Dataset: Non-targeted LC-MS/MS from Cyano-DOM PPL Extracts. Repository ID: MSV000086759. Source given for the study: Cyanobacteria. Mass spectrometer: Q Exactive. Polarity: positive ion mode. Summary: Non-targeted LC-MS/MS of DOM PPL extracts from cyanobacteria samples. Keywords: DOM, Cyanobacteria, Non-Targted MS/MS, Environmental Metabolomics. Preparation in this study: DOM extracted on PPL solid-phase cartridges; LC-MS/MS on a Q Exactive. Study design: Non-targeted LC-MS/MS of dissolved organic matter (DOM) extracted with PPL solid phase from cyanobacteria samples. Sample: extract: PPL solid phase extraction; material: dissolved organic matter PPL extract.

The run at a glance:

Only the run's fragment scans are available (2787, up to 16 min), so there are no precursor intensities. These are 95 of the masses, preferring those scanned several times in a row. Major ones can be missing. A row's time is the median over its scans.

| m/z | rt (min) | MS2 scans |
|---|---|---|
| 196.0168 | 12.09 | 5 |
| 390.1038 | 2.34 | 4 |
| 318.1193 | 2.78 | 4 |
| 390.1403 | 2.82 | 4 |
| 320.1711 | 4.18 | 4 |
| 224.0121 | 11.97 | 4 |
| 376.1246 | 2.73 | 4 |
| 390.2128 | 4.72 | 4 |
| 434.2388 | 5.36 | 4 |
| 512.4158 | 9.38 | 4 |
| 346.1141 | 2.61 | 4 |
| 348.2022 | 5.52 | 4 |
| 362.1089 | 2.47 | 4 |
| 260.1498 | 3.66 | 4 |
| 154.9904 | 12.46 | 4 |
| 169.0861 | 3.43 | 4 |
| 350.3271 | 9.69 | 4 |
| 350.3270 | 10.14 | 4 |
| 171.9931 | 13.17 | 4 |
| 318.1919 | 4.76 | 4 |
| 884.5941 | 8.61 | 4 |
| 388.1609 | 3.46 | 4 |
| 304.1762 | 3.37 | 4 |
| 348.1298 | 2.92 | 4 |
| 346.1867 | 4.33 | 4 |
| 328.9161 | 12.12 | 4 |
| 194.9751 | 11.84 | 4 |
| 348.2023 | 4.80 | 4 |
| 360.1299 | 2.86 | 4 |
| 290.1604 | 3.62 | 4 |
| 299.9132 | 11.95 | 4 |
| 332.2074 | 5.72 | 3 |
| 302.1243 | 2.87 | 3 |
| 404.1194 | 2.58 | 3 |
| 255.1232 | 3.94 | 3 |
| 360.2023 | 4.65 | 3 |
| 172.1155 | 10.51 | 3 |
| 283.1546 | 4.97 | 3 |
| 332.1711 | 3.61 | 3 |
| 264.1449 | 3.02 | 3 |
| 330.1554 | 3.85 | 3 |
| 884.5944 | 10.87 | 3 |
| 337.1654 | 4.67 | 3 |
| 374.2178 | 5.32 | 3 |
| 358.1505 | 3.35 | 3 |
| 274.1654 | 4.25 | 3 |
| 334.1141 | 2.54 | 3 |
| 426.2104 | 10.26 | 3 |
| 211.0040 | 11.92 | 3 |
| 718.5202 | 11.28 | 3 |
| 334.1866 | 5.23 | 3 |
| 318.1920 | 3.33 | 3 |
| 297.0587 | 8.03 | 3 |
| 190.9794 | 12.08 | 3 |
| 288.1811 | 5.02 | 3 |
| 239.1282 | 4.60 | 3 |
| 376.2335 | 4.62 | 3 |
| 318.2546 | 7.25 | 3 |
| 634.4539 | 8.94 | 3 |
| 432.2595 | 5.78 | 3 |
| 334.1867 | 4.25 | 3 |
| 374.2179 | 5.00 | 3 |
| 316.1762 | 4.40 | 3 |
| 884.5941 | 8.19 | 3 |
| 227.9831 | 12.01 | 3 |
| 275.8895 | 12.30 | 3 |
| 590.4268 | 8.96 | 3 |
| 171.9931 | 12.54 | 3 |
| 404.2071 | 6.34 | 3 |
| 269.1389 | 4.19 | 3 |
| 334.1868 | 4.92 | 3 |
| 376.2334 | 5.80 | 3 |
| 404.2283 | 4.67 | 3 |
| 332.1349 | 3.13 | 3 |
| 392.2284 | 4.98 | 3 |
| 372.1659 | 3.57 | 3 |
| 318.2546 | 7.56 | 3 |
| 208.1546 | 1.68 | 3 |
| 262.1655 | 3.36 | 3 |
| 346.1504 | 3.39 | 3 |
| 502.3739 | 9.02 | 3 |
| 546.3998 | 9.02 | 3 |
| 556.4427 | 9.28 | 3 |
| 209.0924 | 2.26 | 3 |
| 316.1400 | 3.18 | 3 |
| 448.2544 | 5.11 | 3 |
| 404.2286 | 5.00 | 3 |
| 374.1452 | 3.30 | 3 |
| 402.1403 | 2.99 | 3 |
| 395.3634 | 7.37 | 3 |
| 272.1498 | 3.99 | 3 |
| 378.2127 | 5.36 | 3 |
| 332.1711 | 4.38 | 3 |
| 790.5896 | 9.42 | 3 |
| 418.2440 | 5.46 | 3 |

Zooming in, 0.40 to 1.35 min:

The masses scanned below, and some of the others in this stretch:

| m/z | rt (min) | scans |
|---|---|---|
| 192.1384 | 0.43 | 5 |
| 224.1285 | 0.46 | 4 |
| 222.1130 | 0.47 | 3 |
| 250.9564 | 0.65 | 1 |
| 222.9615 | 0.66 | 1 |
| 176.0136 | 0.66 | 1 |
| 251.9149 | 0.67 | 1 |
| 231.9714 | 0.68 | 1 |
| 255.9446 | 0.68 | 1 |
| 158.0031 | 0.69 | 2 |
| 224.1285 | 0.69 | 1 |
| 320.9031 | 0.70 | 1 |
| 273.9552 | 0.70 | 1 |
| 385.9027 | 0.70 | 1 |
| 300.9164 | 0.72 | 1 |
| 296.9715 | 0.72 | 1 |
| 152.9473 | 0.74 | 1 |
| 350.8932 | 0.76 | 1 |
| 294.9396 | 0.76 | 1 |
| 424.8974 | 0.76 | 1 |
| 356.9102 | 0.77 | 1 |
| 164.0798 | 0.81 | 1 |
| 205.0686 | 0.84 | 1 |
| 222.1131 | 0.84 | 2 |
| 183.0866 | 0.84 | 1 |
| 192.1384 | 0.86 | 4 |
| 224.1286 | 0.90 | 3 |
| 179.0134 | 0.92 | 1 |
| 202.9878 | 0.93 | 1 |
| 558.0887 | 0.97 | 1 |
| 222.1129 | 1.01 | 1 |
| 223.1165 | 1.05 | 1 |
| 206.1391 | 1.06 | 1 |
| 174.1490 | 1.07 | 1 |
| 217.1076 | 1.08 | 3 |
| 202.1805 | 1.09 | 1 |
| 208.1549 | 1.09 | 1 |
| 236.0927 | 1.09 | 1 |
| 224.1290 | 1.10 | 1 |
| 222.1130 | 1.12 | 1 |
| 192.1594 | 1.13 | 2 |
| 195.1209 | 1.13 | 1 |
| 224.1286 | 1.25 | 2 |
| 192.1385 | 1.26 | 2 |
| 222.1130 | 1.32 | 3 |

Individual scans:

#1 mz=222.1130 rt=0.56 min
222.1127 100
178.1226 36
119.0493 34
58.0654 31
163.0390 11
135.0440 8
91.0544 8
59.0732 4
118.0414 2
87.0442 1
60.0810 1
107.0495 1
Ion formula C12H16NO3+; adduct and structure open.
Candidates for C12H16NO3 [M]+, with the chance of each:
0.09 C[N+](C)(C)CC(=O)c1ccc(C(=O)O)cc1 (in silico)
0.07 C[N+](C)(C)C(C(=O)O)C(=O)c1ccccc1 (in silico)
0.84 none of these
Annotated peaks:
222.1127 precursor
178.1226 C11H16NO+ (loss of CO2)
163.0390 C9H7O3+ (loss of C3H9N)
135.0440 C8H7O2+ (loss of C4H9NO)
119.0493 C8H7O+
91.0544 C7H7+
58.0654 C3H8N+

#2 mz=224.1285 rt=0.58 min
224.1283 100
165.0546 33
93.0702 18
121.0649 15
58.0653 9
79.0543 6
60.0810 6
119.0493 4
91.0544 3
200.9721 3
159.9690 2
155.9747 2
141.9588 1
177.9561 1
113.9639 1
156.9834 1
Ion formula C12H18NO3+; adduct and structure open.
Candidates for C12H18NO3 [M]+, with the chance of each:
0.10 tyrosine betaine, C[N+](C)(C)C(Cc1ccc(O)cc1)C(=O)O
0.05 C[N+](C)(C)CC(OC(=O)O)c1ccccc1 (in silico)
0.85 none of these
Annotated peaks:
224.1283 precursor
165.0546 C9H9O3+ (loss of C3H9N)
121.0649 C8H9O+
119.0493 C8H7O+
93.0702 C7H9+
91.0544 C7H7+
79.0543 C6H7+
60.0810 C3H10N+
58.0653 C3H8N+

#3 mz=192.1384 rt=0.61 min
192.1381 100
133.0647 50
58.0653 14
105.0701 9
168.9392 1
Ion formula C12H18NO+; adduct and structure open.
Annotated peaks:
192.1381 precursor
133.0647 C9H9O+ (loss of C3H9N)
105.0701 C8H9+ (loss of C4H9NO)
58.0653 C3H8N+

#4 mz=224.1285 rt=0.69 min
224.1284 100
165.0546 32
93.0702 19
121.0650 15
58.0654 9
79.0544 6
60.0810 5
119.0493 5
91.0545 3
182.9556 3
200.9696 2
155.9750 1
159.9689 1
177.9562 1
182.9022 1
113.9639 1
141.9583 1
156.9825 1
Ion formula C12H18NO3+; adduct and structure open.
Candidates for C12H18NO3 [M]+, with the chance of each:
0.10 tyrosine betaine, C[N+](C)(C)C(Cc1ccc(O)cc1)C(=O)O
0.05 C[N+](C)(C)CC(OC(=O)O)c1ccccc1 (in silico)
0.85 none of these
Annotated peaks:
224.1284 precursor
165.0546 C9H9O3+ (loss of C3H9N)
121.0650 C8H9O+
119.0493 C8H7O+
93.0702 C7H9+
91.0545 C7H7+
79.0544 C6H7+
60.0810 C3H10N+
58.0654 C3H8N+

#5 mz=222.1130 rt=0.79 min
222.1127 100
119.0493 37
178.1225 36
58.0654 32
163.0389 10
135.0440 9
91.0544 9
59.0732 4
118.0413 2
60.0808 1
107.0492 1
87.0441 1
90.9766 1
Ion formula C12H16NO3+; adduct and structure open.
Candidates for C12H16NO3 [M]+, with the chance of each:
0.09 C[N+](C)(C)CC(=O)c1ccc(C(=O)O)cc1 (in silico)
0.07 C[N+](C)(C)C(C(=O)O)C(=O)c1ccccc1 (in silico)
0.84 none of these
Annotated peaks:
222.1127 precursor
178.1225 C11H16NO+ (loss of CO2)
163.0389 C9H7O3+ (loss of C3H9N)
135.0440 C8H7O2+ (loss of C4H9NO)
119.0493 C8H7O+
91.0544 C7H7+
58.0654 C3H8N+

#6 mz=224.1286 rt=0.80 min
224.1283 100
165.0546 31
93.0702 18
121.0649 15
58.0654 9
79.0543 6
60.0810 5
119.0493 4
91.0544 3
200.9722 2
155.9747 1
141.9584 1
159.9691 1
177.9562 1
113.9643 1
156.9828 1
Ion formula C12H18NO3+; adduct and structure open.
Candidates for C12H18NO3 [M]+, with the chance of each:
0.10 tyrosine betaine, C[N+](C)(C)C(Cc1ccc(O)cc1)C(=O)O
0.05 C[N+](C)(C)CC(OC(=O)O)c1ccccc1 (in silico)
0.85 none of these
Annotated peaks:
224.1283 precursor
165.0546 C9H9O3+ (loss of C3H9N)
121.0649 C8H9O+
119.0493 C8H7O+
93.0702 C7H9+
91.0544 C7H7+
79.0543 C6H7+
60.0810 C3H10N+
58.0654 C3H8N+

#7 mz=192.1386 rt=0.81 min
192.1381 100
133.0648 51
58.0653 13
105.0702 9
Ion formula C12H18NO+; adduct and structure open.
Annotated peaks:
192.1381 precursor
133.0648 C9H9O+ (loss of C3H9N)
105.0702 C8H9+ (loss of C4H9NO)
58.0653 C3H8N+

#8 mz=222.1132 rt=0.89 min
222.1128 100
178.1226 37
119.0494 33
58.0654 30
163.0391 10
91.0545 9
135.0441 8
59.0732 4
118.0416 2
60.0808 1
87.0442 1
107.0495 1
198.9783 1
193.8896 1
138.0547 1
Ion formula C12H16NO3+; adduct and structure open.
Candidates for C12H16NO3 [M]+, with the chance of each:
0.09 C[N+](C)(C)CC(=O)c1ccc(C(=O)O)cc1 (in silico)
0.07 C[N+](C)(C)C(C(=O)O)C(=O)c1ccccc1 (in silico)
0.84 none of these
Annotated peaks:
222.1128 precursor
178.1226 C11H16NO+ (loss of CO2)
163.0391 C9H7O3+ (loss of C3H9N)
135.0441 C8H7O2+ (loss of C4H9NO)
119.0494 C8H7O+
91.0545 C7H7+
58.0654 C3H8N+

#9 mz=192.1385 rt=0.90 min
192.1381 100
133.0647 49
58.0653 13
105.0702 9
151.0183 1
Ion formula C12H18NO+; adduct and structure open.
Annotated peaks:
192.1381 precursor
133.0647 C9H9O+ (loss of C3H9N)
105.0702 C8H9+ (loss of C4H9NO)
58.0653 C3H8N+

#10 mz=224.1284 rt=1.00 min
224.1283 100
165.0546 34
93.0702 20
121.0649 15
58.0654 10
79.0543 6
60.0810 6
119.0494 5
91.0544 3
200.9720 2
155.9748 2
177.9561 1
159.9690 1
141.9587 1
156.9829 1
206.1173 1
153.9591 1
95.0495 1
Ion formula C12H18NO3+; adduct and structure open.
Candidates for C12H18NO3 [M]+, with the chance of each:
0.10 tyrosine betaine, C[N+](C)(C)C(Cc1ccc(O)cc1)C(=O)O
0.05 C[N+](C)(C)CC(OC(=O)O)c1ccccc1 (in silico)
0.85 none of these
Annotated peaks:
224.1283 precursor
165.0546 C9H9O3+ (loss of C3H9N)
121.0649 C8H9O+
119.0494 C8H7O+
93.0702 C7H9+
91.0544 C7H7+
79.0543 C6H7+
60.0810 C3H10N+
58.0654 C3H8N+

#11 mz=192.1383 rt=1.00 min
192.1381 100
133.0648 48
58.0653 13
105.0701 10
Ion formula C12H18NO+; adduct and structure open.
Annotated peaks:
192.1381 precursor
133.0648 C9H9O+ (loss of C3H9N)
105.0701 C8H9+ (loss of C4H9NO)
58.0653 C3H8N+

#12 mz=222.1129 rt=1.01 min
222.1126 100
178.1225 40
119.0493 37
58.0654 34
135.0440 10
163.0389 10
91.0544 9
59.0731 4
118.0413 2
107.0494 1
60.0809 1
Ion formula C12H16NO3+; adduct and structure open.
Candidates for C12H16NO3 [M]+, with the chance of each:
0.09 C[N+](C)(C)CC(=O)c1ccc(C(=O)O)cc1 (in silico)
0.07 C[N+](C)(C)C(C(=O)O)C(=O)c1ccccc1 (in silico)
0.84 none of these
Annotated peaks:
222.1126 precursor
178.1225 C11H16NO+ (loss of CO2)
163.0389 C9H7O3+ (loss of C3H9N)
135.0440 C8H7O2+ (loss of C4H9NO)
119.0493 C8H7O+
91.0544 C7H7+
58.0654 C3H8N+

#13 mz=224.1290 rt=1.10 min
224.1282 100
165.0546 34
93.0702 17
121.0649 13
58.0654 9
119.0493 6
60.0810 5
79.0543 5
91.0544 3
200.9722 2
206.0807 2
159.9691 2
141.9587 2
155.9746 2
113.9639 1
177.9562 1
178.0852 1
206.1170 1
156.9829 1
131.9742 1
Ion formula C12H18NO3+; adduct and structure open.
Annotated peaks:
224.1282 precursor
165.0546 C9H9O3+ (loss of C3H9N)
121.0649 C8H9O+
119.0493 C8H7O+
93.0702 C7H9+
91.0544 C7H7+
79.0543 C6H7+
60.0810 C3H10N+
58.0654 C3H8N+

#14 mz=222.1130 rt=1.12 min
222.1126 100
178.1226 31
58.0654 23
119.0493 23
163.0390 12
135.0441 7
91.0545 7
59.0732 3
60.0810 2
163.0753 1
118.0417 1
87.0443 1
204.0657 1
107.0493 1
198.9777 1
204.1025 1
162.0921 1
Ion formula C12H16NO3+; adduct and structure open.
Candidates for C12H16NO3 [M]+, with the chance of each:
0.09 C[N+](C)(C)CC(=O)c1ccc(C(=O)O)cc1 (in silico)
0.07 C[N+](C)(C)C(C(=O)O)C(=O)c1ccccc1 (in silico)
0.84 none of these
Annotated peaks:
222.1126 precursor
178.1226 C11H16NO+ (loss of CO2)
163.0753 C10H11O2+ (loss of C2H5NO)
163.0390 C9H7O3+ (loss of C3H9N)
135.0441 C8H7O2+ (loss of C4H9NO)
119.0493 C8H7O+
91.0545 C7H7+
87.0443 C4H7O2+
60.0810 C3H10N+
58.0654 C3H8N+

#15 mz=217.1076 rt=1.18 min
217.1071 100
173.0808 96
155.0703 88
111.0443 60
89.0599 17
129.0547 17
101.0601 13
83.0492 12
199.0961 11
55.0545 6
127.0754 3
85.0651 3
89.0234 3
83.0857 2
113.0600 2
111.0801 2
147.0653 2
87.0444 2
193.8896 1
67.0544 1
Ion formula C10H17O5+; adduct and structure open.
Annotated peaks:
217.1071 precursor
199.0961 C10H15O4+ (loss of H2O)
173.0808 C8H13O4+ (loss of C2H4O)
155.0703 C8H11O3+ (loss of C2H6O2)
129.0547 C6H9O3+ (loss of C4H8O2)
111.0443 C6H7O2+
101.0601 C5H9O2+
89.0599 C4H9O2+
83.0492 C5H7O+
55.0545 C4H7+

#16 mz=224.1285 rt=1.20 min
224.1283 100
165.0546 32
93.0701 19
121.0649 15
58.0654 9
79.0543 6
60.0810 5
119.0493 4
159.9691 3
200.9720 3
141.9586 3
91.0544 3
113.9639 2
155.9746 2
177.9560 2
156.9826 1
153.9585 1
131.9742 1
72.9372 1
Ion formula C12H18NO3+; adduct and structure open.
Annotated peaks:
224.1283 precursor
165.0546 C9H9O3+ (loss of C3H9N)
121.0649 C8H9O+
119.0493 C8H7O+
93.0701 C7H9+
91.0544 C7H7+
79.0543 C6H7+
60.0810 C3H10N+
58.0654 C3H8N+

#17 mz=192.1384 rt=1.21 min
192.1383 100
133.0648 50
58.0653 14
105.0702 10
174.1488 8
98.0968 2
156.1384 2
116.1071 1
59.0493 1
Ion formula C12H18NO+; adduct and structure open.
Annotated peaks:
192.1383 precursor
133.0648 C9H9O+ (loss of C3H9N)
105.0702 C8H9+ (loss of C4H9NO)
98.0968 C6H12N+ (loss of C6H6O)
58.0653 C3H8N+

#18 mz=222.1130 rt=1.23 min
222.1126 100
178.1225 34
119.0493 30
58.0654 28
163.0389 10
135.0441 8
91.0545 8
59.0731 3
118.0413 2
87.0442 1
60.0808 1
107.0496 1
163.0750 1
Ion formula C12H16NO3+; adduct and structure open.
Candidates for C12H16NO3 [M]+, with the chance of each:
0.09 C[N+](C)(C)CC(=O)c1ccc(C(=O)O)cc1 (in silico)
0.07 C[N+](C)(C)C(C(=O)O)C(=O)c1ccccc1 (in silico)
0.84 none of these
Annotated peaks:
222.1126 precursor
178.1225 C11H16NO+ (loss of CO2)
163.0389 C9H7O3+ (loss of C3H9N)
135.0441 C8H7O2+ (loss of C4H9NO)
119.0493 C8H7O+
91.0545 C7H7+
58.0654 C3H8N+

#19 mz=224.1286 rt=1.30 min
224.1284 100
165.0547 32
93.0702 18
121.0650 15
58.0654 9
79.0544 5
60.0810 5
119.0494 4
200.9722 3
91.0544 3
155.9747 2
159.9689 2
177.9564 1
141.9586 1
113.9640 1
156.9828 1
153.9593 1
Ion formula C12H18NO3+; adduct and structure open.
Annotated peaks:
224.1284 precursor
165.0547 C9H9O3+ (loss of C3H9N)
121.0650 C8H9O+
119.0494 C8H7O+
93.0702 C7H9+
91.0544 C7H7+
79.0544 C6H7+
60.0810 C3H10N+
58.0654 C3H8N+

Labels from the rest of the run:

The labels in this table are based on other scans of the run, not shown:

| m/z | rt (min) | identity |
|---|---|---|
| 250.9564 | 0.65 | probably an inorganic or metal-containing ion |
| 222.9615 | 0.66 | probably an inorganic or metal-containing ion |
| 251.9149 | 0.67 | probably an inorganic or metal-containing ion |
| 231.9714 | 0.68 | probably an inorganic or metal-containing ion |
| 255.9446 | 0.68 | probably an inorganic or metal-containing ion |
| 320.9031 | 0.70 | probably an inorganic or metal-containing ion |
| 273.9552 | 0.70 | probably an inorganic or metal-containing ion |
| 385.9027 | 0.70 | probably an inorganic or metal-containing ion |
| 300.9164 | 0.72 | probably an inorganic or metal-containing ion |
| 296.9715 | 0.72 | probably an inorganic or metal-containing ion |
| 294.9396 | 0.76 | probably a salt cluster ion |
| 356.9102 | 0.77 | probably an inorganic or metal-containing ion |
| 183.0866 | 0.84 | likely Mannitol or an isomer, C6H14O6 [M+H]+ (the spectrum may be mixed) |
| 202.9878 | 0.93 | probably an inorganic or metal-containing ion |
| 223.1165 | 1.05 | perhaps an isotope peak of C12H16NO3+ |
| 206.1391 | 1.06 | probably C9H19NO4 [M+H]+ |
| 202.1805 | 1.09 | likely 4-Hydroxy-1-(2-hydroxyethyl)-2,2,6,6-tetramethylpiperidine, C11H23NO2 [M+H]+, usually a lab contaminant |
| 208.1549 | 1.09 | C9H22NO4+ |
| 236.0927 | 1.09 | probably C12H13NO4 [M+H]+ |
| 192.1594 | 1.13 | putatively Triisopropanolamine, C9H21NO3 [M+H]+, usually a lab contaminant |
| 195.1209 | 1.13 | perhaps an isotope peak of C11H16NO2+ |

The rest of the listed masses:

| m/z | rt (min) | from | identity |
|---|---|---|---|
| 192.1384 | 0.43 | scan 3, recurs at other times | C12H18NO+ (perhaps background, or a peak's tail) |
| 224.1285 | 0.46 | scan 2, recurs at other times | C12H18NO3+ (perhaps background, or a peak's tail) |
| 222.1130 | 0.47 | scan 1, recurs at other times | C12H16NO3+ (perhaps background, or a peak's tail) |
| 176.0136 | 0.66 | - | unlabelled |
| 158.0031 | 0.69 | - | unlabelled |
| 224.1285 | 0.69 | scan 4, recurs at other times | C12H18NO3+ (perhaps background, or a peak's tail) |
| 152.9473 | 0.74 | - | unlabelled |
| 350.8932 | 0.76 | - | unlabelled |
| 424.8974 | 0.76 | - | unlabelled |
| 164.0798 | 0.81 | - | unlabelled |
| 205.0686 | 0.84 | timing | probably [M+Na]+ of the molecule that gives 183.0866 (likely Mannitol or an isomer) |
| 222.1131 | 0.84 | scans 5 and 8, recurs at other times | C12H16NO3+ (perhaps background, or a peak's tail) |
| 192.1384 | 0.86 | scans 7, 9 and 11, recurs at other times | C12H18NO+ (perhaps background, or a peak's tail) |
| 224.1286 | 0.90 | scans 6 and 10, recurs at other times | C12H18NO3+ (perhaps background, or a peak's tail) |
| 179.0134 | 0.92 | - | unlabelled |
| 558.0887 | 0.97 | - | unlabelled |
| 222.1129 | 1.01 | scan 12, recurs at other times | C12H16NO3+ (perhaps background, or a peak's tail) |
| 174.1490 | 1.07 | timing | probably [M+H-H2O]+ of the molecule that gives 192.1594 (putatively Triisopropanolamine), usually a lab contaminant |
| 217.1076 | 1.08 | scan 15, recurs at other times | C10H17O5+ (perhaps background, or a peak's tail) |
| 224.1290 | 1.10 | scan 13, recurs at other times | C12H18NO3+ (perhaps background, or a peak's tail) |
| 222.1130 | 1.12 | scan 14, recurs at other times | C12H16NO3+ (perhaps background, or a peak's tail) |
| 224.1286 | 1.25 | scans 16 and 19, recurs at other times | C12H18NO3+ (perhaps background, or a peak's tail) |
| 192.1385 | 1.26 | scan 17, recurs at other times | C12H18NO+ (perhaps background, or a peak's tail) |
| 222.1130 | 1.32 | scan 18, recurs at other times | C12H16NO3+ (perhaps background, or a peak's tail) |

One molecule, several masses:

- At 0.84 min, 2 masses probably come from one molecule, likely Mannitol or an isomer (C6H14O6): 183.0866 [M+H]+ and 205.0686 [M+Na]+.
- At 1.13 min, 2 masses probably come from one molecule, putatively Triisopropanolamine (C9H21NO3), usually a lab contaminant: 192.1594 [M+H]+ and 174.1490 [M+H-H2O]+.